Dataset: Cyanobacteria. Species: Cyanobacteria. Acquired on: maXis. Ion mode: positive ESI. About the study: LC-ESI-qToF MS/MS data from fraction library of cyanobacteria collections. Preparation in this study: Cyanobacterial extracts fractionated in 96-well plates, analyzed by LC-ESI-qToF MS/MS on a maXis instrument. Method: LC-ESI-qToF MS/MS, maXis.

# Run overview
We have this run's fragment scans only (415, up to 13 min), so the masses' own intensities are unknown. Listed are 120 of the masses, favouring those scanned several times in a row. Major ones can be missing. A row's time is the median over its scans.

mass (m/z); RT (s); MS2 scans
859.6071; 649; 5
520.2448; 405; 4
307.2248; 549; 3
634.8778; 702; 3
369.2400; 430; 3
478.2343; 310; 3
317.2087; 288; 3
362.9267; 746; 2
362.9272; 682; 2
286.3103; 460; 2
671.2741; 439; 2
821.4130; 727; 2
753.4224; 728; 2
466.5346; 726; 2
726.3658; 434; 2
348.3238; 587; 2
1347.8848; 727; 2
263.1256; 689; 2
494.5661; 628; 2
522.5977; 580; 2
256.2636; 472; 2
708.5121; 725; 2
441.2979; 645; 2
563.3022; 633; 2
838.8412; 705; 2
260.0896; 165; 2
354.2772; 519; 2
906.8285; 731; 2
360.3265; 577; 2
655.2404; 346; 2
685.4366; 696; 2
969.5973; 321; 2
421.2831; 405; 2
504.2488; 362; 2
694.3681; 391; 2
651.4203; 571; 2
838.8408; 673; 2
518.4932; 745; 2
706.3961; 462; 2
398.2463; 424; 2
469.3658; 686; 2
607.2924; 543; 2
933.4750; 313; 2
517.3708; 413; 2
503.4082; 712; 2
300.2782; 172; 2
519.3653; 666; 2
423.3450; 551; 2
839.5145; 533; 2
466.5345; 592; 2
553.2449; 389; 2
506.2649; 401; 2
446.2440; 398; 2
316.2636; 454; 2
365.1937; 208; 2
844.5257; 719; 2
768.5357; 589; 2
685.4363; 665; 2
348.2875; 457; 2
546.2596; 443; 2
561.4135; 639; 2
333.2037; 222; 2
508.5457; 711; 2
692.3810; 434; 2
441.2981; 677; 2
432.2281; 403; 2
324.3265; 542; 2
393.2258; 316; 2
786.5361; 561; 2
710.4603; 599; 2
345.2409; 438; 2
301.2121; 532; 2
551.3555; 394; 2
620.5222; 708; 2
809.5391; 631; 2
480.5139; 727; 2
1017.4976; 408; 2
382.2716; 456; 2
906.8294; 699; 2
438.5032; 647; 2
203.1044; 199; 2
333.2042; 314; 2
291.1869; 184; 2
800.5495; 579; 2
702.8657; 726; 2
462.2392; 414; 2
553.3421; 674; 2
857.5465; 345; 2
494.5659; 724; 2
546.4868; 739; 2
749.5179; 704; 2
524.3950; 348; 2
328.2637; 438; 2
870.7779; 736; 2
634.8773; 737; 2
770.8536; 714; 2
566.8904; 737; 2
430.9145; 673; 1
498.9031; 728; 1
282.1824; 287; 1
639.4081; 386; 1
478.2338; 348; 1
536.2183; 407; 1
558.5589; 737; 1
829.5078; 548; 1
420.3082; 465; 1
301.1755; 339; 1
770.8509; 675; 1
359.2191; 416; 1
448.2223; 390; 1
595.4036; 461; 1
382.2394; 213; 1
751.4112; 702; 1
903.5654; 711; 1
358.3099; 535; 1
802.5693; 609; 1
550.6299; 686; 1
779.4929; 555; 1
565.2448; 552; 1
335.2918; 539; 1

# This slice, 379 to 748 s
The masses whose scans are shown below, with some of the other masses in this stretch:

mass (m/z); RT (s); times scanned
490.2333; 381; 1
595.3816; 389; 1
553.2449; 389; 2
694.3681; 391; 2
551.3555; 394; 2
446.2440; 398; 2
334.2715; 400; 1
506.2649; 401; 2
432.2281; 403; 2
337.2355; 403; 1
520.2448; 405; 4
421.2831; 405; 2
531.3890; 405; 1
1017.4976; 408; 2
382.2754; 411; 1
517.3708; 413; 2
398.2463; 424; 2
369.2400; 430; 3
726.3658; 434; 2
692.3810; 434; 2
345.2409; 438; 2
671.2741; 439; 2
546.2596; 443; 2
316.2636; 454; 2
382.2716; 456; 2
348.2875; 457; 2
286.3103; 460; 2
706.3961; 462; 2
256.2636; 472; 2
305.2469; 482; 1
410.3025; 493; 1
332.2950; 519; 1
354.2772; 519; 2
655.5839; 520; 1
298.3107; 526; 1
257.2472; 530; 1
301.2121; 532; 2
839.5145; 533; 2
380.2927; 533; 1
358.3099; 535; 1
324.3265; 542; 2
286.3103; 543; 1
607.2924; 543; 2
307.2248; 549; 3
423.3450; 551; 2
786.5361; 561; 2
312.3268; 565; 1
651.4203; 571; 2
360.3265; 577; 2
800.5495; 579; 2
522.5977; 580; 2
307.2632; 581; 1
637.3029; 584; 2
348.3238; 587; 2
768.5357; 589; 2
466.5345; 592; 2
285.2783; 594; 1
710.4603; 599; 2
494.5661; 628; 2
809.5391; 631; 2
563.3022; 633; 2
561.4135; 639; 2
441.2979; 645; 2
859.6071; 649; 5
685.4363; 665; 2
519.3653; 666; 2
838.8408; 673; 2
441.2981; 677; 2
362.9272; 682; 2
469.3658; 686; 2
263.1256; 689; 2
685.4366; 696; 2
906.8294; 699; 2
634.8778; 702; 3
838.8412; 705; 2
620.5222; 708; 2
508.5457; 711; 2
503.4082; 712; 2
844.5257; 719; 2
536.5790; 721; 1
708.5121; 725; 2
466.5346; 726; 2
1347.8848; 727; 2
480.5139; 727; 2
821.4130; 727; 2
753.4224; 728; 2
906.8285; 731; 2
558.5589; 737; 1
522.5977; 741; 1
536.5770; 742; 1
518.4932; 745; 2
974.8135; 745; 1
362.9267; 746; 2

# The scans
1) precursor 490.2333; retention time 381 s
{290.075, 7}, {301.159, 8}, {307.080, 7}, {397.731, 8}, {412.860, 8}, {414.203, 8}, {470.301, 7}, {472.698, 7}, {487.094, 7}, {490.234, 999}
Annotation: Best ion formula, uncertain: C25H38ClNNaO5+. This ion alone may not settle the call.

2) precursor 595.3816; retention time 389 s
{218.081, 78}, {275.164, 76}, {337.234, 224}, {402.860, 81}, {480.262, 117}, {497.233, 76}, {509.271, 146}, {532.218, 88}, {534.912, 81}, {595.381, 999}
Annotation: Best ion formula, uncertain: C31H56NaO9+. This ion alone may not settle the call.

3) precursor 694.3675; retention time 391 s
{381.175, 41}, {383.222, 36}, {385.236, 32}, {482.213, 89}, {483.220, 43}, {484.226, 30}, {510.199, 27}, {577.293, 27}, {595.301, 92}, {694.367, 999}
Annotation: [M+Na]+ of C36H53N3O9; a weak lead is palmyramide A, CCCC1OC(=O)C(C(C)C)N=C(O)C(C(C)C)N(C)C(=O)C2CCCN2C(=O)C(Cc2ccccc2)OC(=O)C(C)OC(=O)C1(C)C or something close to it. This scan alone may not settle the call. Confidence 0.58.
Candidates for C36H53N3O9 [M+Na]+, with the chance of each:
  palmyramide A, CCCC1OC(=O)C(C(C)C)N=C(O)C(C(C)C)N(C)C(=O)C2CCCN2C(=O)C(Cc2ccccc2)OC(=O)C(C)OC(=O)C1(C)C (29%)
  something else (71%)

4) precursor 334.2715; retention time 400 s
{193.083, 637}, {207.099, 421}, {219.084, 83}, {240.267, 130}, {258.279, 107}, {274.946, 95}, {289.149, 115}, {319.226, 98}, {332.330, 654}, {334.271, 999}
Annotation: Best ion formula, uncertain: C19H37NNaO2+. This ion alone may not settle the call.

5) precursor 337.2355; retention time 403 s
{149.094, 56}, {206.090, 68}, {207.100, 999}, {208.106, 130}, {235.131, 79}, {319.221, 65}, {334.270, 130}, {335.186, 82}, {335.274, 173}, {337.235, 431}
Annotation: Likely formula C18H34O4 ([M+Na]+, ion C18H34NaO4+). This scan alone may not settle the call. Confidence 0.87.
Fragment ions:
  207.100 C10H16NaO3+
  235.131 C12H20NaO3+
  319.221 C18H32NaO3+ (loss of H2O)
  337.235 C18H34NaO4+ precursor

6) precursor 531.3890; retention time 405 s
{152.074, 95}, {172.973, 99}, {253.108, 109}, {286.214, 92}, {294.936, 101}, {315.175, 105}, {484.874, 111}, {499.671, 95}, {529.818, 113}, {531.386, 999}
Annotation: Best ion formula, uncertain: C27H56NaO8+. This ion alone may not settle the call.

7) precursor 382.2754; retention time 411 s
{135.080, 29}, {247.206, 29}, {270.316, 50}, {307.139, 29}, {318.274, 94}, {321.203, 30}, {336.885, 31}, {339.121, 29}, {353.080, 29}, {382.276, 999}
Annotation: Composition C23H37NNaO2+; not identified further. This ion alone may not settle the call.

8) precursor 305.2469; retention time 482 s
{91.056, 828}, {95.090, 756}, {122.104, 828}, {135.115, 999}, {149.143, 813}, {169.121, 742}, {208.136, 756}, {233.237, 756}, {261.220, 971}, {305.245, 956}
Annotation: Best ion formula, uncertain: C20H33O2+. This scan alone may not settle the call. Much of the strong signal is not assigned to this ion.

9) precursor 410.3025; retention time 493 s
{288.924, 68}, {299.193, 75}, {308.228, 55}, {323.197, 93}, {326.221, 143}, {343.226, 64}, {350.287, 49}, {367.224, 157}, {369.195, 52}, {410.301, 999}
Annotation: Best ion formula, uncertain: C25H41NNaO2+. This ion alone may not settle the call.

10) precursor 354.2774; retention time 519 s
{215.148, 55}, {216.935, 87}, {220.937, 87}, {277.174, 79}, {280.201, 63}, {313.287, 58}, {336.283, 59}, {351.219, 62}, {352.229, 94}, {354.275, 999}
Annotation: Best ion formula, uncertain: C22H37NNaO+. This ion alone may not settle the call.

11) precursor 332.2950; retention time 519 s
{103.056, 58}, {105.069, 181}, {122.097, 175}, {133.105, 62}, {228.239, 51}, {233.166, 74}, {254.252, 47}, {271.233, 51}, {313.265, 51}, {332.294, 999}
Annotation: Best ion formula, uncertain: C22H38NO+.

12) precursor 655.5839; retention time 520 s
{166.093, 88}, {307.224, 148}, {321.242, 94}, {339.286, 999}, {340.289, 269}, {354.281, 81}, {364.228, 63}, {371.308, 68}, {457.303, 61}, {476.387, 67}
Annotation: Best ion formula, uncertain: C38H80NaO6+. This scan alone may not settle the call. Confidence 0.87.

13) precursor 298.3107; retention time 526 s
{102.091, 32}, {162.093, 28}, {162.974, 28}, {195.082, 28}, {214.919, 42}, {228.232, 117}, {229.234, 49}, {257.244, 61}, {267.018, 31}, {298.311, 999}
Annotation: Best ion formula, uncertain: C19H40NO+.

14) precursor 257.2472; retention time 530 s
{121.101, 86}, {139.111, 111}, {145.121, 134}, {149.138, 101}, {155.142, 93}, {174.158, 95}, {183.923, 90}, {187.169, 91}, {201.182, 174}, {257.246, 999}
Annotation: Best ion formula, uncertain: C16H33O2+.

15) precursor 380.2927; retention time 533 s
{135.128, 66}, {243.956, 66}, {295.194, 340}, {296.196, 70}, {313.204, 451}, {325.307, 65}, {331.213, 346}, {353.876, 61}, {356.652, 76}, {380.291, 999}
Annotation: Best ion formula, uncertain: C24H39NNaO+. This ion alone may not settle the call.

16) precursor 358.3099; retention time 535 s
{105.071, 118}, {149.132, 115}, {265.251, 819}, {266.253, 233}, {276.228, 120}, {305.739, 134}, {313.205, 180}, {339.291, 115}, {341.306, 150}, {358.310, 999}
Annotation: Best ion formula, uncertain: C24H40NO+.

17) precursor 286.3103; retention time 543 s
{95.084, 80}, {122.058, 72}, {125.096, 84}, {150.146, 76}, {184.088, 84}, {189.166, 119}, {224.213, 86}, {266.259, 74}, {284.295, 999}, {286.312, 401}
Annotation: Best ion formula, uncertain: C18H40NO+.

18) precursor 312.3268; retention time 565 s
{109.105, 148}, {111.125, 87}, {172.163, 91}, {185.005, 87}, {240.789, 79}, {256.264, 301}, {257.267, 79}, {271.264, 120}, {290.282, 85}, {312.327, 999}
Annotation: Composition C20H42NO+; not identified further. This scan alone may not settle the call.

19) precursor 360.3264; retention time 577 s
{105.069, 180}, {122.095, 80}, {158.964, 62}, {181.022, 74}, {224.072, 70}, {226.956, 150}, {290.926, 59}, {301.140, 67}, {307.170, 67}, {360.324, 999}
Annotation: Composition C24H42NO+; not identified further. This scan alone may not settle the call.

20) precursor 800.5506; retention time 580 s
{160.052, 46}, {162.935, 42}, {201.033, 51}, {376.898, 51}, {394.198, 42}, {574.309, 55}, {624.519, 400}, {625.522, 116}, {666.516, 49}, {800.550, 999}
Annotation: Best ion formula, uncertain: C43H78NO12+. This ion alone may not settle the call. Confidence 0.74.
Fragment ions:
  624.519 C37H70NO6+
  800.550 C43H78NO12+ precursor

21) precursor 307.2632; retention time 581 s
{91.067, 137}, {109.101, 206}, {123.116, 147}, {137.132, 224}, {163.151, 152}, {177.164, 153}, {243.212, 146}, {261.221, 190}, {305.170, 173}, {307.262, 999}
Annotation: Composition C20H35O2+; not identified further.

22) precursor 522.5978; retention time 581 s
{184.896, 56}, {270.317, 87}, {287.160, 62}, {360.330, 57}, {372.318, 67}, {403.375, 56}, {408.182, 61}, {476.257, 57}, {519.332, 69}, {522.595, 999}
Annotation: Best ion formula, uncertain: C36H76N+. This scan alone may not settle the call.

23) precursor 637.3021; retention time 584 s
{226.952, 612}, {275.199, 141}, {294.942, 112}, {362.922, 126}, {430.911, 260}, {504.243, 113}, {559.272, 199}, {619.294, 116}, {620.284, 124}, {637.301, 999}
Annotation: Best ion formula, uncertain: C37H41N4O6+. This scan alone may not settle the call.

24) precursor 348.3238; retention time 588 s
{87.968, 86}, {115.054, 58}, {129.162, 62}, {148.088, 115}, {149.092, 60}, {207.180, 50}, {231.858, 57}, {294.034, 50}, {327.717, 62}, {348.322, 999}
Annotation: Best ion formula, uncertain: C21H43NNaO+. This ion alone may not settle the call.

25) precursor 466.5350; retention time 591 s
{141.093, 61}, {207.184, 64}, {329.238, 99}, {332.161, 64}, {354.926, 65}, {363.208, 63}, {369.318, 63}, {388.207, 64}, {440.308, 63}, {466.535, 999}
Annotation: Best ion formula, uncertain: C32H68N+. This scan alone may not settle the call.

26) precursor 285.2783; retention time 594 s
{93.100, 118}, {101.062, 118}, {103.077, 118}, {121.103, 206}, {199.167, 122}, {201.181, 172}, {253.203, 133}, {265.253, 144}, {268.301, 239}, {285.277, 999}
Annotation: Best ion formula, uncertain: C18H37O2+. This scan alone may not settle the call.

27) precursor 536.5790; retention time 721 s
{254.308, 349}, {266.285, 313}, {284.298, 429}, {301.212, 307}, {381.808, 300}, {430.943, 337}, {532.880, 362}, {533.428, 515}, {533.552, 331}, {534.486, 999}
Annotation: Best ion formula, uncertain: C36H74NO+. This scan alone may not settle the call.

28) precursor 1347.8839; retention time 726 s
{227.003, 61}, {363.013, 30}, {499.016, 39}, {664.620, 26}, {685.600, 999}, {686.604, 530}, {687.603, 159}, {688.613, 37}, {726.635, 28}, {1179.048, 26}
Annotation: Best ion formula, uncertain: C84H126NaO8P2+. This ion alone may not settle the call. Much of the strong signal is not assigned to this ion.

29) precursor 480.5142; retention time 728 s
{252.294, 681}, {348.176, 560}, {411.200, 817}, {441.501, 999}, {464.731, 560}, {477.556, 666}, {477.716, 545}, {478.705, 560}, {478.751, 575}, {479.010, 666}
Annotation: Best ion formula, uncertain: C32H66NO+. This scan alone may not settle the call.

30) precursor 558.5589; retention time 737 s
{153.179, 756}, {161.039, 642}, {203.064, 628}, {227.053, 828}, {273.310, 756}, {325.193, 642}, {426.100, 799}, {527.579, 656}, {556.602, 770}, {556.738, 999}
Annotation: Best ion formula, uncertain: C36H73NNaO+. This ion alone may not settle the call.

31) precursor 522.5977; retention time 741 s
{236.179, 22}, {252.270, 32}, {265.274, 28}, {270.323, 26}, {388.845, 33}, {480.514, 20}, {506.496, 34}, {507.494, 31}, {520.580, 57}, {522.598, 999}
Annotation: Best ion formula, uncertain: C36H76N+.

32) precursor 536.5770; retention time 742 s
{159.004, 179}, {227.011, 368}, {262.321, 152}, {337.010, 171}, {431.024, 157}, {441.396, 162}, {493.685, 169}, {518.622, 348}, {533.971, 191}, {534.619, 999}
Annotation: Best ion formula, uncertain: C36H74NO+. This scan alone may not settle the call.

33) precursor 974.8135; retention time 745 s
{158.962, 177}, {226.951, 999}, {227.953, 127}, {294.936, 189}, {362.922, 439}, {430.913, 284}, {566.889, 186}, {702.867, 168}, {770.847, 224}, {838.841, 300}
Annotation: Best ion formula, uncertain: C63H108NO6+. Much of the strong signal is not assigned to this ion.

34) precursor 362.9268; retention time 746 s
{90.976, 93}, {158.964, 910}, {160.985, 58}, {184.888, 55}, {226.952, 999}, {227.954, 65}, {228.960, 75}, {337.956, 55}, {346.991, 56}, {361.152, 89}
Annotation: Reads as salt cluster ion. Confidence 0.80.

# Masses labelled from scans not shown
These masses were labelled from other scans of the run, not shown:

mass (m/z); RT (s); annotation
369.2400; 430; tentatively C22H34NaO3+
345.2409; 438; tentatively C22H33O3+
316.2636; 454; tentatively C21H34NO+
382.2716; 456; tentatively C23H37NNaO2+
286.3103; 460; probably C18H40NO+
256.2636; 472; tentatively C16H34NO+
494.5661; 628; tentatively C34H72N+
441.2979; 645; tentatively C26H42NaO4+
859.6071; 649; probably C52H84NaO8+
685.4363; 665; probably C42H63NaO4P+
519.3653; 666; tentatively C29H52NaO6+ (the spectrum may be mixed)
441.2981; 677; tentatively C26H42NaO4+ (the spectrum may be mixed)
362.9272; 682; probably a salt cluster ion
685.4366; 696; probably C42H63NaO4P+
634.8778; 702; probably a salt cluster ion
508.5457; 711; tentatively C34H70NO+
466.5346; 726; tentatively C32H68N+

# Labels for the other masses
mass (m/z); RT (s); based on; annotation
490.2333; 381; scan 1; tentatively C25H38ClNNaO5+
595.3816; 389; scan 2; tentatively C31H56NaO9+
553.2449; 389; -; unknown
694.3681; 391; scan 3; tentatively palmyramide A or an isomer, C36H53N3O9 [M+Na]+
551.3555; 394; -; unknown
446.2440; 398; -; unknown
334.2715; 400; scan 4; tentatively C19H37NNaO2+
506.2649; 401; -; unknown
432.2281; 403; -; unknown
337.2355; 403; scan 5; probably C18H34O4 [M+Na]+
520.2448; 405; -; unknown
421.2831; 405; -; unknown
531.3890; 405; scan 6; tentatively C27H56NaO8+
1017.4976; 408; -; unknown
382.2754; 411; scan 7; probably C23H37NNaO2+
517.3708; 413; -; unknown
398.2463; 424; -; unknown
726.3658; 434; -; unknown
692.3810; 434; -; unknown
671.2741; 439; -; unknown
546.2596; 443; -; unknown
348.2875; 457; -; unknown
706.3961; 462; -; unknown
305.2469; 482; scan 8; tentatively C20H33O2+ (the spectrum may be mixed)
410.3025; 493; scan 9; tentatively C25H41NNaO2+
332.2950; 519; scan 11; tentatively C22H38NO+
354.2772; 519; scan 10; tentatively C22H37NNaO+
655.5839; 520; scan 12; tentatively C38H80NaO6+
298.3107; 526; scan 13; tentatively C19H40NO+
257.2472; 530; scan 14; tentatively C16H33O2+
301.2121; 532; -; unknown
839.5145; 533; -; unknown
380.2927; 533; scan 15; tentatively C24H39NNaO+
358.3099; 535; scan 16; tentatively C24H40NO+
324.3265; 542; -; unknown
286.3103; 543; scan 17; tentatively C18H40NO+
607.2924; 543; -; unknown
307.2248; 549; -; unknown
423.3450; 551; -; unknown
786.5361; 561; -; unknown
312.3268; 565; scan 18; probably C20H42NO+
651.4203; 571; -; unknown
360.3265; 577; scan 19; probably C24H42NO+
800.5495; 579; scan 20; tentatively C43H78NO12+
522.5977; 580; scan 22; tentatively C36H76N+
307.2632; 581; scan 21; probably C20H35O2+
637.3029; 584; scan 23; tentatively C37H41N4O6+
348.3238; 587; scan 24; tentatively C21H43NNaO+
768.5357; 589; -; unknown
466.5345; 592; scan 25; tentatively C32H68N+
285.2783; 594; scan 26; tentatively C18H37O2+
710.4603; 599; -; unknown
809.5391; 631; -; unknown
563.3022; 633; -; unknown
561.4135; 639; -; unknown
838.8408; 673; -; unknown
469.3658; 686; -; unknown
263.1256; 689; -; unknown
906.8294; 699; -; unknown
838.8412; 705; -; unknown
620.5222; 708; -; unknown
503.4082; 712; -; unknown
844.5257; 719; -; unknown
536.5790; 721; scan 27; tentatively C36H74NO+
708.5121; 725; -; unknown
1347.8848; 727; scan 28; tentatively C84H126NaO8P2+ (the spectrum may be mixed)
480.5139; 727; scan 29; tentatively C32H66NO+
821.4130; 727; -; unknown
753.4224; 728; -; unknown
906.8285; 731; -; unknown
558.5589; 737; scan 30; tentatively C36H73NNaO+
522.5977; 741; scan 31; tentatively C36H76N+
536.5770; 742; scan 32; tentatively C36H74NO+
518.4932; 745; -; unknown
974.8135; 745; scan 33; tentatively C63H108NO6+ (the spectrum may be mixed)
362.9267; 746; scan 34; probably a salt cluster ion